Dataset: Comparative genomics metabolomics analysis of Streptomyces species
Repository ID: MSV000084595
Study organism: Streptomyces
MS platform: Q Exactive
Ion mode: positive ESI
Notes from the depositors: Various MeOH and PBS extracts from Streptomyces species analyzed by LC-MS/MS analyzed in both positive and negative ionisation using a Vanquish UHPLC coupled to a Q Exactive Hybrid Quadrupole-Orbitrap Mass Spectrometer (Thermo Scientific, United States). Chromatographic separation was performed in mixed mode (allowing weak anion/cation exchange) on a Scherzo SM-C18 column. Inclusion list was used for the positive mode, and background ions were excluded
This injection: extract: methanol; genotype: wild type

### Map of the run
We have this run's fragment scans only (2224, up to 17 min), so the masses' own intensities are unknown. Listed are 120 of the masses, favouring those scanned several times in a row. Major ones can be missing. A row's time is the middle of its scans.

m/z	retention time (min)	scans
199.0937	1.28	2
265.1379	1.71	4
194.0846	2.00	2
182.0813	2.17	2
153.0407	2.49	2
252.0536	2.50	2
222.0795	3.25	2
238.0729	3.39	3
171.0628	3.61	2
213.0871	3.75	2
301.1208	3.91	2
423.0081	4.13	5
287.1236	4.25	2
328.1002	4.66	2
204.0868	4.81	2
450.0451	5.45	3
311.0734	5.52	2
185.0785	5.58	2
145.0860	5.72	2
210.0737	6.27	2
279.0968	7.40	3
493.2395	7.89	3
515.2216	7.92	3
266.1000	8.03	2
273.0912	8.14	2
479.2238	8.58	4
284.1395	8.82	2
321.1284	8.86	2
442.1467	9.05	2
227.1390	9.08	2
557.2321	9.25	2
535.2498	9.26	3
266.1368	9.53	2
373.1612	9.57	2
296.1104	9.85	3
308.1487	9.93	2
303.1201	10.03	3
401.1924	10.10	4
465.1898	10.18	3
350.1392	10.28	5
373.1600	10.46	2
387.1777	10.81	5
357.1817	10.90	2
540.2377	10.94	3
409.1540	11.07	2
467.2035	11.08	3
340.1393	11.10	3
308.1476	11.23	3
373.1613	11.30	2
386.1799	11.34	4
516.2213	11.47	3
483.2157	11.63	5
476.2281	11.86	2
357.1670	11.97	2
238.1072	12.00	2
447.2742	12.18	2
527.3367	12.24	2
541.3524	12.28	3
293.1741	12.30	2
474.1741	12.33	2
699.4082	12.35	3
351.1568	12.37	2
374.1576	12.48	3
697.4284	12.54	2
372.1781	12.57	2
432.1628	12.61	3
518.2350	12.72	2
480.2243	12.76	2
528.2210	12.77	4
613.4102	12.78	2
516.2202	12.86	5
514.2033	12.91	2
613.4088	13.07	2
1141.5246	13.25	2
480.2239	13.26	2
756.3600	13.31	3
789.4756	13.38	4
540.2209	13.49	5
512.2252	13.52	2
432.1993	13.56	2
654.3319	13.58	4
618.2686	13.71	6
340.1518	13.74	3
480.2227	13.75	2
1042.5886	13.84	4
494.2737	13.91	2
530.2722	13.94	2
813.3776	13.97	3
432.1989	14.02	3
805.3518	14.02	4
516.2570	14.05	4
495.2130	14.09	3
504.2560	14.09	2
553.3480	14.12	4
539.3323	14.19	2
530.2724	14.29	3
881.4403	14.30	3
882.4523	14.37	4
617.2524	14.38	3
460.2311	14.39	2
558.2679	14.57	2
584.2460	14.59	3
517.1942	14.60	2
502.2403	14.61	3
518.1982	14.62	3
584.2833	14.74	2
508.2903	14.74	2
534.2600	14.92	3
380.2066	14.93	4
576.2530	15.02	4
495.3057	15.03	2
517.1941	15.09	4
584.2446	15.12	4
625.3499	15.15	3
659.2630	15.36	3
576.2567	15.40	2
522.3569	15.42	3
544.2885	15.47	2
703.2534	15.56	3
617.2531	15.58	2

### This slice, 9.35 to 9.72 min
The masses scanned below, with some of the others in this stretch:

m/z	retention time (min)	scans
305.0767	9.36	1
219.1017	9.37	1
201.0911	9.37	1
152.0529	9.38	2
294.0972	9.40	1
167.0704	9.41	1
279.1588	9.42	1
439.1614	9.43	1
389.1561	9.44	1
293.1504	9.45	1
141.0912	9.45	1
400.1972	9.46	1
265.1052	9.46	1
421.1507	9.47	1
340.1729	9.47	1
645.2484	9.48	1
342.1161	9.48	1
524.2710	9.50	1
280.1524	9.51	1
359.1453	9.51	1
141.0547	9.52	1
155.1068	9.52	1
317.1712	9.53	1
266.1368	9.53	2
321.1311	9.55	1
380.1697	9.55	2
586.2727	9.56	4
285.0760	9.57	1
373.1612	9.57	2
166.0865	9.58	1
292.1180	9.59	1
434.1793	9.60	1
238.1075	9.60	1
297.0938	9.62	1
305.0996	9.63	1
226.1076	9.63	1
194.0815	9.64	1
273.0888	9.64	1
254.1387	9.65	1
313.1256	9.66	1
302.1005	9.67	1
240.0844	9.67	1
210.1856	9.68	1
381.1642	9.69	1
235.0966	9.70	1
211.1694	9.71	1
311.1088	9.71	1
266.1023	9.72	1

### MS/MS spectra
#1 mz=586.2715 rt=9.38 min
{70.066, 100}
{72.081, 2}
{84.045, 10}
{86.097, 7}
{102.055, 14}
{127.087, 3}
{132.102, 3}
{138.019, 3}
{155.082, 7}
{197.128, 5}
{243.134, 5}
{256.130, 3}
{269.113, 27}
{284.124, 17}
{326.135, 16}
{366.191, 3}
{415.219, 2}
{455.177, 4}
Likely formula C25H39N5O11 ([M+H]+, ion C25H40N5O11+). (p = 0.97).
Fragment ions: 70.066: C4H8N+; 84.045: C4H6NO+; 86.097: C5H12N+; 102.055: C4H8NO2+; 155.082: C7H11N2O2+; 197.128: C10H17N2O2+; 243.134: C11H19N2O4+; 269.113: C12H17N2O5+; 284.124: C12H18N3O5+; 326.135: C14H20N3O6+; 455.177: C19H27N4O9+

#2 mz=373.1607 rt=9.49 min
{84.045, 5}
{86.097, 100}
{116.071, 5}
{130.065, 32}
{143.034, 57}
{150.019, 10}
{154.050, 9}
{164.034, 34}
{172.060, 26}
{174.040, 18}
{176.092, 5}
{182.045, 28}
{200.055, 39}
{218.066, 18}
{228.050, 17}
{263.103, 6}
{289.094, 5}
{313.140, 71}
Best ion formula, uncertain: C16H25N2O8+. (p = 0.70).
Fragment ions: 84.045: C4H6NO+; 86.097: C5H12N+; 116.071: C5H10NO2+; 130.065: C9H8N+; 143.034: C6H7O4+; 150.019: C7H4NO3+; 154.050: C7H8NO3+; 164.034: C8H6NO3+; 172.060: C7H10NO4+; 174.040: C6H8NO5+; 176.092: C7H14NO4+; 182.045: C8H8NO4+; 200.055: C8H10NO5+; 218.066: C8H12NO6+; 228.050: C9H10NO6+; 263.103: C13H15N2O4+; 313.140: C14H21N2O6+

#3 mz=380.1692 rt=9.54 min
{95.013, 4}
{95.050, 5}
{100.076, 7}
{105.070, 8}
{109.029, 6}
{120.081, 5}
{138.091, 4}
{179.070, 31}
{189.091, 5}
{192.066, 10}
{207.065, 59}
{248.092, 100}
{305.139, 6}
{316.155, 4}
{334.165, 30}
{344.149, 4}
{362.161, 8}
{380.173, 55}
Likely formula C19H25NO7 ([M+H]+, ion C19H26NO7+). (p = 0.79).
Fragment ions: 95.013: C5H3O2+; 95.050: C6H7O+; 100.076: C5H10NO+; 105.070: C8H9+; 109.029: C6H5O2+; 120.081: C8H10N+; 138.091: C8H12NO+; 179.070: C10H11O3+; 189.091: C12H13O2+; 192.066: C10H10NO3+; 207.065: C11H11O4+; 248.092: C13H14NO4+; 305.139: C17H21O5+; 316.155: C18H22NO4+; 334.165: C18H24NO5+; 344.149: C19H22NO5+; 362.161: C19H24NO6+; 380.173: C19H26NO7+ precursor

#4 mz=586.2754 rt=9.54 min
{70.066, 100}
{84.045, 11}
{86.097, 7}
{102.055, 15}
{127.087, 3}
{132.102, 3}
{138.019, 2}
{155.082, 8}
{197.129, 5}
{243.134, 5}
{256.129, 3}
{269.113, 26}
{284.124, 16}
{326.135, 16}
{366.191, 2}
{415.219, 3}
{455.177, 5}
By mass alone: 155.082 C7H11N2O2+, 102.055 C4H8NO2+, 86.097 C5H12N+, 84.045 C4H6NO+.

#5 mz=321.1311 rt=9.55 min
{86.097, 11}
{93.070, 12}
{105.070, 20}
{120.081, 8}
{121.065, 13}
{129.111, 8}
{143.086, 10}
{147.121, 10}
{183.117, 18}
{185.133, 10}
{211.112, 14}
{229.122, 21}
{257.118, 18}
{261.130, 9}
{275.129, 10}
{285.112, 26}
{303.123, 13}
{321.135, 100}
By mass alone: 143.086 C11H11+, 121.065 C8H9O+, 120.081 C8H10N+, 105.070 C8H9+, 93.070 C7H9+, 86.097 C5H12N+. Commonly read as 120.081 (phenylalanine immonium), 86.097 (leucine or isoleucine immonium), though other structures fit.

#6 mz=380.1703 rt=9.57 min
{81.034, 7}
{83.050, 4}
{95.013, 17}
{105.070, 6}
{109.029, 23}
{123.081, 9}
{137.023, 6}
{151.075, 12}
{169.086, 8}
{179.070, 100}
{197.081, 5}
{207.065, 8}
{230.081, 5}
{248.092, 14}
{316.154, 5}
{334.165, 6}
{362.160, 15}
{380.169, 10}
Likely formula C19H25NO7 ([M+H]+, ion C19H26NO7+). (p = 0.79).
Fragment ions: 81.034: C5H5O+; 83.050: C5H7O+; 95.013: C5H3O2+; 105.070: C8H9+; 109.029: C6H5O2+; 123.081: C8H11O+; 137.023: C7H5O3+; 151.075: C9H11O2+; 169.086: C9H13O3+; 179.070: C10H11O3+; 197.081: C10H13O4+; 207.065: C11H11O4+; 230.081: C13H12NO3+; 248.092: C13H14NO4+; 316.154: C18H22NO4+; 334.165: C18H24NO5+; 362.160: C19H24NO6+; 380.169: C19H26NO7+ precursor

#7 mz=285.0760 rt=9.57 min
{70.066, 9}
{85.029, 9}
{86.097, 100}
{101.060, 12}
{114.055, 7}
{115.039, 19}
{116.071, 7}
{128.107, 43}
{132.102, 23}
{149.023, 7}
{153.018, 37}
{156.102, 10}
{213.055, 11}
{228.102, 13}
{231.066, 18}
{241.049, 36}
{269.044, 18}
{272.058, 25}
By mass alone: 156.102 C8H14NO2+, 132.102 C6H14NO2+, 128.107 C7H14NO+, 116.071 C5H10NO2+, 115.039 C5H7O3+, 114.055 C5H8NO2+, 101.060 C5H9O2+, 86.097 C5H12N+, 85.029 C4H5O2+, 70.066 C4H8N+. Commonly read as 86.097 (leucine or isoleucine immonium), though other structures fit.

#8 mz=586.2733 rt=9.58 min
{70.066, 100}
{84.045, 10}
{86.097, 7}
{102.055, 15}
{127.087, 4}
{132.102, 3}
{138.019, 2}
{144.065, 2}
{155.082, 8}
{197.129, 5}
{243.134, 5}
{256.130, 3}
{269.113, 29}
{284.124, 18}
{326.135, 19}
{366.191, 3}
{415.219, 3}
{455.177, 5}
Likely formula C25H39N5O11 ([M+H]+, ion C25H40N5O11+). (p = 0.97).
Fragment ions: 70.066: C4H8N+; 84.045: C4H6NO+; 86.097: C5H12N+; 102.055: C4H8NO2+; 155.082: C7H11N2O2+; 197.129: C10H17N2O2+; 243.134: C11H19N2O4+; 269.113: C12H17N2O5+; 284.124: C12H18N3O5+; 326.135: C14H20N3O6+; 455.177: C19H27N4O9+

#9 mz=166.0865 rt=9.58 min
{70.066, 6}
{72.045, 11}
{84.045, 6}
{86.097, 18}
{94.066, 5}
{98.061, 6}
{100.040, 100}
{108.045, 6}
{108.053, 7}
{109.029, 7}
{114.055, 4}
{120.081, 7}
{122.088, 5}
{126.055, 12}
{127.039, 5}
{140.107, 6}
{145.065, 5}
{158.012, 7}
Composition C9H12NO2+; not identified further. (p = 0.96).
Fragment ions: 70.066: C4H8N+; 72.045: C3H6NO+; 84.045: C4H6NO+; 94.066: C6H8N+; 98.061: C5H8NO+; 100.040: C4H6NO2+; 108.045: C6H6NO+; 109.029: C6H5O2+; 114.055: C5H8NO2+; 120.081: C8H10N+; 126.055: C6H8NO2+

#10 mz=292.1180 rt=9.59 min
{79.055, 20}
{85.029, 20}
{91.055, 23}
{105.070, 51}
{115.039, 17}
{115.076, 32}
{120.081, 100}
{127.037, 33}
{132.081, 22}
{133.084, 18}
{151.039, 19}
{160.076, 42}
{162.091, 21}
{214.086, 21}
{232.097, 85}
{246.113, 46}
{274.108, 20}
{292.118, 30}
Likely formula C15H17NO5 ([M+H]+, ion C15H18NO5+). (p = 0.84).
Fragment ions: 79.055: C6H7+; 85.029: C4H5O2+; 91.055: C7H7+; 105.070: C8H9+; 115.039: C5H7O3+; 115.076: C6H11O2+; 120.081: C8H10N+; 132.081: C9H10N+; 151.039: C8H7O3+; 160.076: C10H10NO+; 162.091: C10H12NO+; 214.086: C13H12NO2+; 232.097: C13H14NO3+; 246.113: C14H16NO3+; 274.108: C15H16NO4+; 292.118: C15H18NO5+ precursor
Possible structures for C15H17NO5 [M+H]+ (probability): O=C(O)CC=CCC(=O)NC(Cc1ccccc1)C(=O)O (in silico): 0.11; none of these: 0.89

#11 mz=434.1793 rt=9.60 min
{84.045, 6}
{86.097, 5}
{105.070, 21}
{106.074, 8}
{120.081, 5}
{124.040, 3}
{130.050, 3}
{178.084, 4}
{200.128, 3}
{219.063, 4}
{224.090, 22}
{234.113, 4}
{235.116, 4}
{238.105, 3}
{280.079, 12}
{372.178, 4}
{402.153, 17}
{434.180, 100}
Precursor loses CH4O to 402.153. By mass alone: 130.050 C5H8NO3+, 124.040 C6H6NO2+, 120.081 C8H10N+, 105.070 C8H9+, 86.097 C5H12N+, 84.045 C4H6NO+. Commonly read as 120.081 (phenylalanine immonium), 86.097 (leucine or isoleucine immonium), 84.045 (glutamate or glutamine fragment), though other structures fit.

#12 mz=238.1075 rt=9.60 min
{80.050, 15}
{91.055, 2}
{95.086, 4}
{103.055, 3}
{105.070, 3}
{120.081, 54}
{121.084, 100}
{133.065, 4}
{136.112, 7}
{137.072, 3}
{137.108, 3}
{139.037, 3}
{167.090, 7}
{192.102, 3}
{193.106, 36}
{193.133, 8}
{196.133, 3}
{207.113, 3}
Likely formula C12H15NO4 ([M+H]+, ion C12H16NO4+).

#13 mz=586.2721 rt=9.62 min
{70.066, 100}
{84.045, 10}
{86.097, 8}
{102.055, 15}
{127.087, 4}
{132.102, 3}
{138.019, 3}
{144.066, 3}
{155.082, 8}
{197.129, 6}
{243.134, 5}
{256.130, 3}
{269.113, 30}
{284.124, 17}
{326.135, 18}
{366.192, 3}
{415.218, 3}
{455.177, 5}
Likely formula C25H39N5O11 ([M+H]+, ion C25H40N5O11+). (p = 0.97).
Fragment ions: 70.066: C4H8N+; 84.045: C4H6NO+; 86.097: C5H12N+; 102.055: C4H8NO2+; 155.082: C7H11N2O2+; 197.129: C10H17N2O2+; 243.134: C11H19N2O4+; 269.113: C12H17N2O5+; 284.124: C12H18N3O5+; 326.135: C14H20N3O6+; 455.177: C19H27N4O9+

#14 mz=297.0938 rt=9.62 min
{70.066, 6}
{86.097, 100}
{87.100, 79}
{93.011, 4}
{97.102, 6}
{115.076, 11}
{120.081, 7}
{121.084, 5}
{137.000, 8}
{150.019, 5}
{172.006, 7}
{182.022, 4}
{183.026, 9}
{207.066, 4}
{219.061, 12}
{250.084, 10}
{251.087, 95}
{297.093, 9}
Composition C10H21N2O4S2+; not identified further. This scan alone may not settle the call.

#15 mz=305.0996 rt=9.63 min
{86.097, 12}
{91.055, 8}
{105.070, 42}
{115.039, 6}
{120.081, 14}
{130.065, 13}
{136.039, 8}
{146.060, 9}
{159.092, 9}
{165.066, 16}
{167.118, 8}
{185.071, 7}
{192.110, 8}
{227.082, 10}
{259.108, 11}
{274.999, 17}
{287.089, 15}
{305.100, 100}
Precursor loses H2O to 287.089. By mass alone: 167.118 C9H15N2O+, 159.092 C10H11N2+, 130.065 C9H8N+, 120.081 C8H10N+, 115.039 C5H7O3+, 105.070 C8H9+, 91.055 C7H7+, 86.097 C5H12N+. Commonly read as 159.092 (tryptophan immonium), 130.065 (indole methylene), 120.081 (phenylalanine immonium), though other structures fit.

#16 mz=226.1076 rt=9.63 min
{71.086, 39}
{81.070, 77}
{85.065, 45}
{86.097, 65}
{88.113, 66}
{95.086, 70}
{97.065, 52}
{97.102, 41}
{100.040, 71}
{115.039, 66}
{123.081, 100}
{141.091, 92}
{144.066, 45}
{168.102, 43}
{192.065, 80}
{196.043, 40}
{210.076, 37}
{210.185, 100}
Best ion formula, uncertain: C11H16NO4+. (p = 0.84).
Fragment ions: 71.086: C5H11+; 81.070: C6H9+; 85.065: C5H9O+; 86.097: C5H12N+; 95.086: C7H11+; 97.065: C6H9O+; 97.102: C7H13+; 100.040: C4H6NO2+; 115.039: C5H7O3+; 123.081: C8H11O+; 141.091: C8H13O2+; 144.066: C6H10NO3+; 168.102: C9H14NO2+; 192.065: C10H10NO3+; 210.076: C10H12NO4+

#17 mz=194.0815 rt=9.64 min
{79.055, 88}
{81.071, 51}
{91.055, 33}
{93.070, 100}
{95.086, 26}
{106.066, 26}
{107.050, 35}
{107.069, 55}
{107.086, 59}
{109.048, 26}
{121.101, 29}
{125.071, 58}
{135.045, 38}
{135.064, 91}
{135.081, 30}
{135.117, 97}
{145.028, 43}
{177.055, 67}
Best ion formula, uncertain: C10H12NO3+. (p = 0.65).
Fragment ions: 79.055: C6H7+; 81.071: C6H9+; 91.055: C7H7+; 93.070: C7H9+; 95.086: C7H11+; 106.066: C7H8N+; 107.050: C7H7O+; 107.086: C8H11+; 135.045: C8H7O2+; 135.081: C9H11O+; 145.028: C9H5O2+; 177.055: C10H9O3+

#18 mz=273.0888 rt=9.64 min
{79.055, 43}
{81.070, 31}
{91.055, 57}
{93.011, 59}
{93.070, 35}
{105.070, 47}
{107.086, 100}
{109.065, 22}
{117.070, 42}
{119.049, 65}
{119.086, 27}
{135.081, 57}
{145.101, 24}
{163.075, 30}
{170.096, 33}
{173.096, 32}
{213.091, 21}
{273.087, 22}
By mass alone: 170.096 C12H12N+, 145.101 C11H13+, 135.081 C9H11O+, 119.086 C9H11+, 117.070 C9H9+, 109.065 C7H9O+, 107.086 C8H11+, 105.070 C8H9+, 93.070 C7H9+, 91.055 C7H7+, 81.070 C6H9+, 79.055 C6H7+. Commonly read as 91.055 (benzyl or tropylium), though other structures fit.

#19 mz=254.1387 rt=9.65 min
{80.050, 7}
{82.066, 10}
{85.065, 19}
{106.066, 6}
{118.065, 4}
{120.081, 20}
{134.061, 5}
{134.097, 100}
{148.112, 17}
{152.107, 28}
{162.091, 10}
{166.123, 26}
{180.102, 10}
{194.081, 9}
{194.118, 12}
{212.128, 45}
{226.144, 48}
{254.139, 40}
Best ion formula, uncertain: C13H20NO4+. (p = 0.77).
Fragment ions: 80.050: C5H6N+; 82.066: C5H8N+; 85.065: C5H9O+; 106.066: C7H8N+; 120.081: C8H10N+; 134.061: C8H8NO+; 134.097: C9H12N+; 148.112: C10H14N+; 152.107: C9H14NO+; 162.091: C10H12NO+; 166.123: C10H16NO+; 180.102: C10H14NO2+; 194.081: C10H12NO3+; 194.118: C11H16NO2+; 212.128: C11H18NO3+; 226.144: C12H20NO3+; 254.139: C13H20NO4+ precursor

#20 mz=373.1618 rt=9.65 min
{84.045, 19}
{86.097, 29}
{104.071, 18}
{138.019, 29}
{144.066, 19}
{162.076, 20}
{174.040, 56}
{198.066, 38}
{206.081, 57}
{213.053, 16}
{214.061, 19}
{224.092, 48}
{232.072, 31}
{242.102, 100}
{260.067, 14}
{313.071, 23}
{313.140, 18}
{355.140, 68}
Precursor loses C2H4O2 to 313.140. By mass alone: 144.066 C6H10NO3+, 104.071 C4H10NO2+, 86.097 C5H12N+, 84.045 C4H6NO+. Commonly read as 86.097 (leucine or isoleucine immonium), 84.045 (glutamate or glutamine fragment), though other structures fit.

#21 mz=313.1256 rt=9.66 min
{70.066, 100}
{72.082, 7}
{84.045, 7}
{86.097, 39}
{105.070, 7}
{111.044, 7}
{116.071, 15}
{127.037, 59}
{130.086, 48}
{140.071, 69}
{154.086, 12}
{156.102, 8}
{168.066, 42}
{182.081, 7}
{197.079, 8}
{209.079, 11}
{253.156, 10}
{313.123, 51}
By mass alone: 168.066 C8H10NO3+, 156.102 C8H14NO2+, 154.086 C8H12NO2+, 140.071 C7H10NO2+, 130.086 C6H12NO2+, 116.071 C5H10NO2+, 111.044 C6H7O2+, 105.070 C8H9+, 86.097 C5H12N+, 84.045 C4H6NO+, 70.066 C4H8N+. Commonly read as 86.097 (leucine or isoleucine immonium), 70.066 (proline immonium), though other structures fit.

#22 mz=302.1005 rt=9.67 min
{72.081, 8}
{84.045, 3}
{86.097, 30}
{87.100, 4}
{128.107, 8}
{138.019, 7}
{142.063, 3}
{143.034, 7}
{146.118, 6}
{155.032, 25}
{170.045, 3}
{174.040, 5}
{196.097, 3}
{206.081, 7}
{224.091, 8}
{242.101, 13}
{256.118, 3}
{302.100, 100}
Best ion formula, uncertain: C14H17NNaO5+. (p = 0.60).
Fragment ions: 72.081: C4H10N+; 84.045: C4H6NO+; 86.097: C5H12N+; 128.107: C7H14NO+; 138.019: C6H4NO3+; 142.063: C8H9NNa+; 143.034: C6H7O4+; 155.032: C5H8NaO4+; 170.045: C7H8NO4+; 174.040: C6H8NO5+; 196.097: C10H14NO3+; 206.081: C11H12NO3+; 302.100: C14H17NNaO5+ precursor

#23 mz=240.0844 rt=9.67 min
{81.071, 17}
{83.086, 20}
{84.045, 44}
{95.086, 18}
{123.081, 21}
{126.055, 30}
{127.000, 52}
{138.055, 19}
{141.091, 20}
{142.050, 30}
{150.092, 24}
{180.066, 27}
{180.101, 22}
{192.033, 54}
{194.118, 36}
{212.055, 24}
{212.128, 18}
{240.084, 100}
By mass alone: 142.050 C6H8NO3+, 141.091 C8H13O2+, 126.055 C6H8NO2+, 84.045 C4H6NO+, 83.086 C6H11+, 81.071 C6H9+. Commonly read as 84.045 (glutamate or glutamine fragment), though other structures fit.

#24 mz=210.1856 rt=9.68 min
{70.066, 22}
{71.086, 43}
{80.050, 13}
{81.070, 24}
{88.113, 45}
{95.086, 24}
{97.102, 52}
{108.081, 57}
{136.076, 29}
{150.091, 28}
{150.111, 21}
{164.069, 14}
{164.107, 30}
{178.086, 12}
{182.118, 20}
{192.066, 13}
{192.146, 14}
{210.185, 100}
Likely formula C13H23NO ([M+H]+, ion C13H24NO+). (p = 0.78).
Fragment ions: 70.066: C4H8N+; 71.086: C5H11+; 80.050: C5H6N+; 81.070: C6H9+; 88.113: C5H14N+; 95.086: C7H11+; 97.102: C7H13+; 108.081: C7H10N+; 210.185: C13H24NO+ precursor

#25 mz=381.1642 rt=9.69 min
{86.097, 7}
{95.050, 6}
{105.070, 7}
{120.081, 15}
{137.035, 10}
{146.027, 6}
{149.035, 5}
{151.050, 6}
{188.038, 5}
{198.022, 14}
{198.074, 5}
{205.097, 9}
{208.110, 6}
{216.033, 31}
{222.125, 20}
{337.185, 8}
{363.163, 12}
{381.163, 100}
By mass alone: 120.081 C8H10N+, 105.070 C8H9+, 95.050 C6H7O+, 86.097 C5H12N+. Commonly read as 120.081 (phenylalanine immonium), 86.097 (leucine or isoleucine immonium), though other structures fit.

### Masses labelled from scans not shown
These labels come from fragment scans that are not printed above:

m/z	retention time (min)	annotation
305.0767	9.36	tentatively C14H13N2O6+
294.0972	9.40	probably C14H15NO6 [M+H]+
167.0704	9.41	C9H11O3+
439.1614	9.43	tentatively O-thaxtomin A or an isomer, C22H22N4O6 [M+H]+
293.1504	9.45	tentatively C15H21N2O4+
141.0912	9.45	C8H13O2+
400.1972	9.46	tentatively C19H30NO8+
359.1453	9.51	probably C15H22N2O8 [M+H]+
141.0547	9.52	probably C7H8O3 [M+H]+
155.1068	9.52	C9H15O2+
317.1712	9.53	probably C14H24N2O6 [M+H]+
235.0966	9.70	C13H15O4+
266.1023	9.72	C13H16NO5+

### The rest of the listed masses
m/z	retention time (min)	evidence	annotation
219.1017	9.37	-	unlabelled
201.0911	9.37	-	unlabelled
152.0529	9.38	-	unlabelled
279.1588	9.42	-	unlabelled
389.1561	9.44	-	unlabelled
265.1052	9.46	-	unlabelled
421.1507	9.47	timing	probably [M+H-H2O]+ of the molecule that gives 439.1614 (tentatively O-thaxtomin A or an isomer)
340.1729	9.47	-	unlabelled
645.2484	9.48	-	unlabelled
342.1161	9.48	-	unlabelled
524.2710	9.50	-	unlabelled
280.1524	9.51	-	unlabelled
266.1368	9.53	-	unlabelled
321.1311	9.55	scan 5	unlabelled
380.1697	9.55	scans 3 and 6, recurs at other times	probably C19H25NO7 [M+H]+ (perhaps background, or a peak's tail)
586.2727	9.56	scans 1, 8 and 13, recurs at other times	probably C25H39N5O11 [M+H]+ (perhaps background, or a peak's tail)
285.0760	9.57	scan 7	unlabelled
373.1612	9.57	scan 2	tentatively C16H25N2O8+
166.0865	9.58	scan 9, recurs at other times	C9H12NO2+ (perhaps background, or a peak's tail)
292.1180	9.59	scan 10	probably C15H17NO5 [M+H]+
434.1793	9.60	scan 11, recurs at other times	unlabelled (perhaps background, or a peak's tail)
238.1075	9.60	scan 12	probably C12H15NO4 [M+H]+
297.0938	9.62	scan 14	probably C10H21N2O4S2+
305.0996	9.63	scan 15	unlabelled
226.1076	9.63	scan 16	tentatively C11H16NO4+
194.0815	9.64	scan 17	tentatively C10H12NO3+
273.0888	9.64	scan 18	unlabelled
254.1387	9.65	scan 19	tentatively C13H20NO4+
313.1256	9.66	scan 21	unlabelled
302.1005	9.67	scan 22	tentatively C14H17NNaO5+
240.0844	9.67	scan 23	unlabelled
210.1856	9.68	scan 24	probably C13H23NO [M+H]+
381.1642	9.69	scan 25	unlabelled
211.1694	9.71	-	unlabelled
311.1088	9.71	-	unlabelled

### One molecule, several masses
- At 9.43 min, 2 masses probably come from one molecule, tentatively O-thaxtomin A or an isomer (C22H22N4O6): 439.1614 [M+H]+ and 421.1507 [M+H-H2O]+.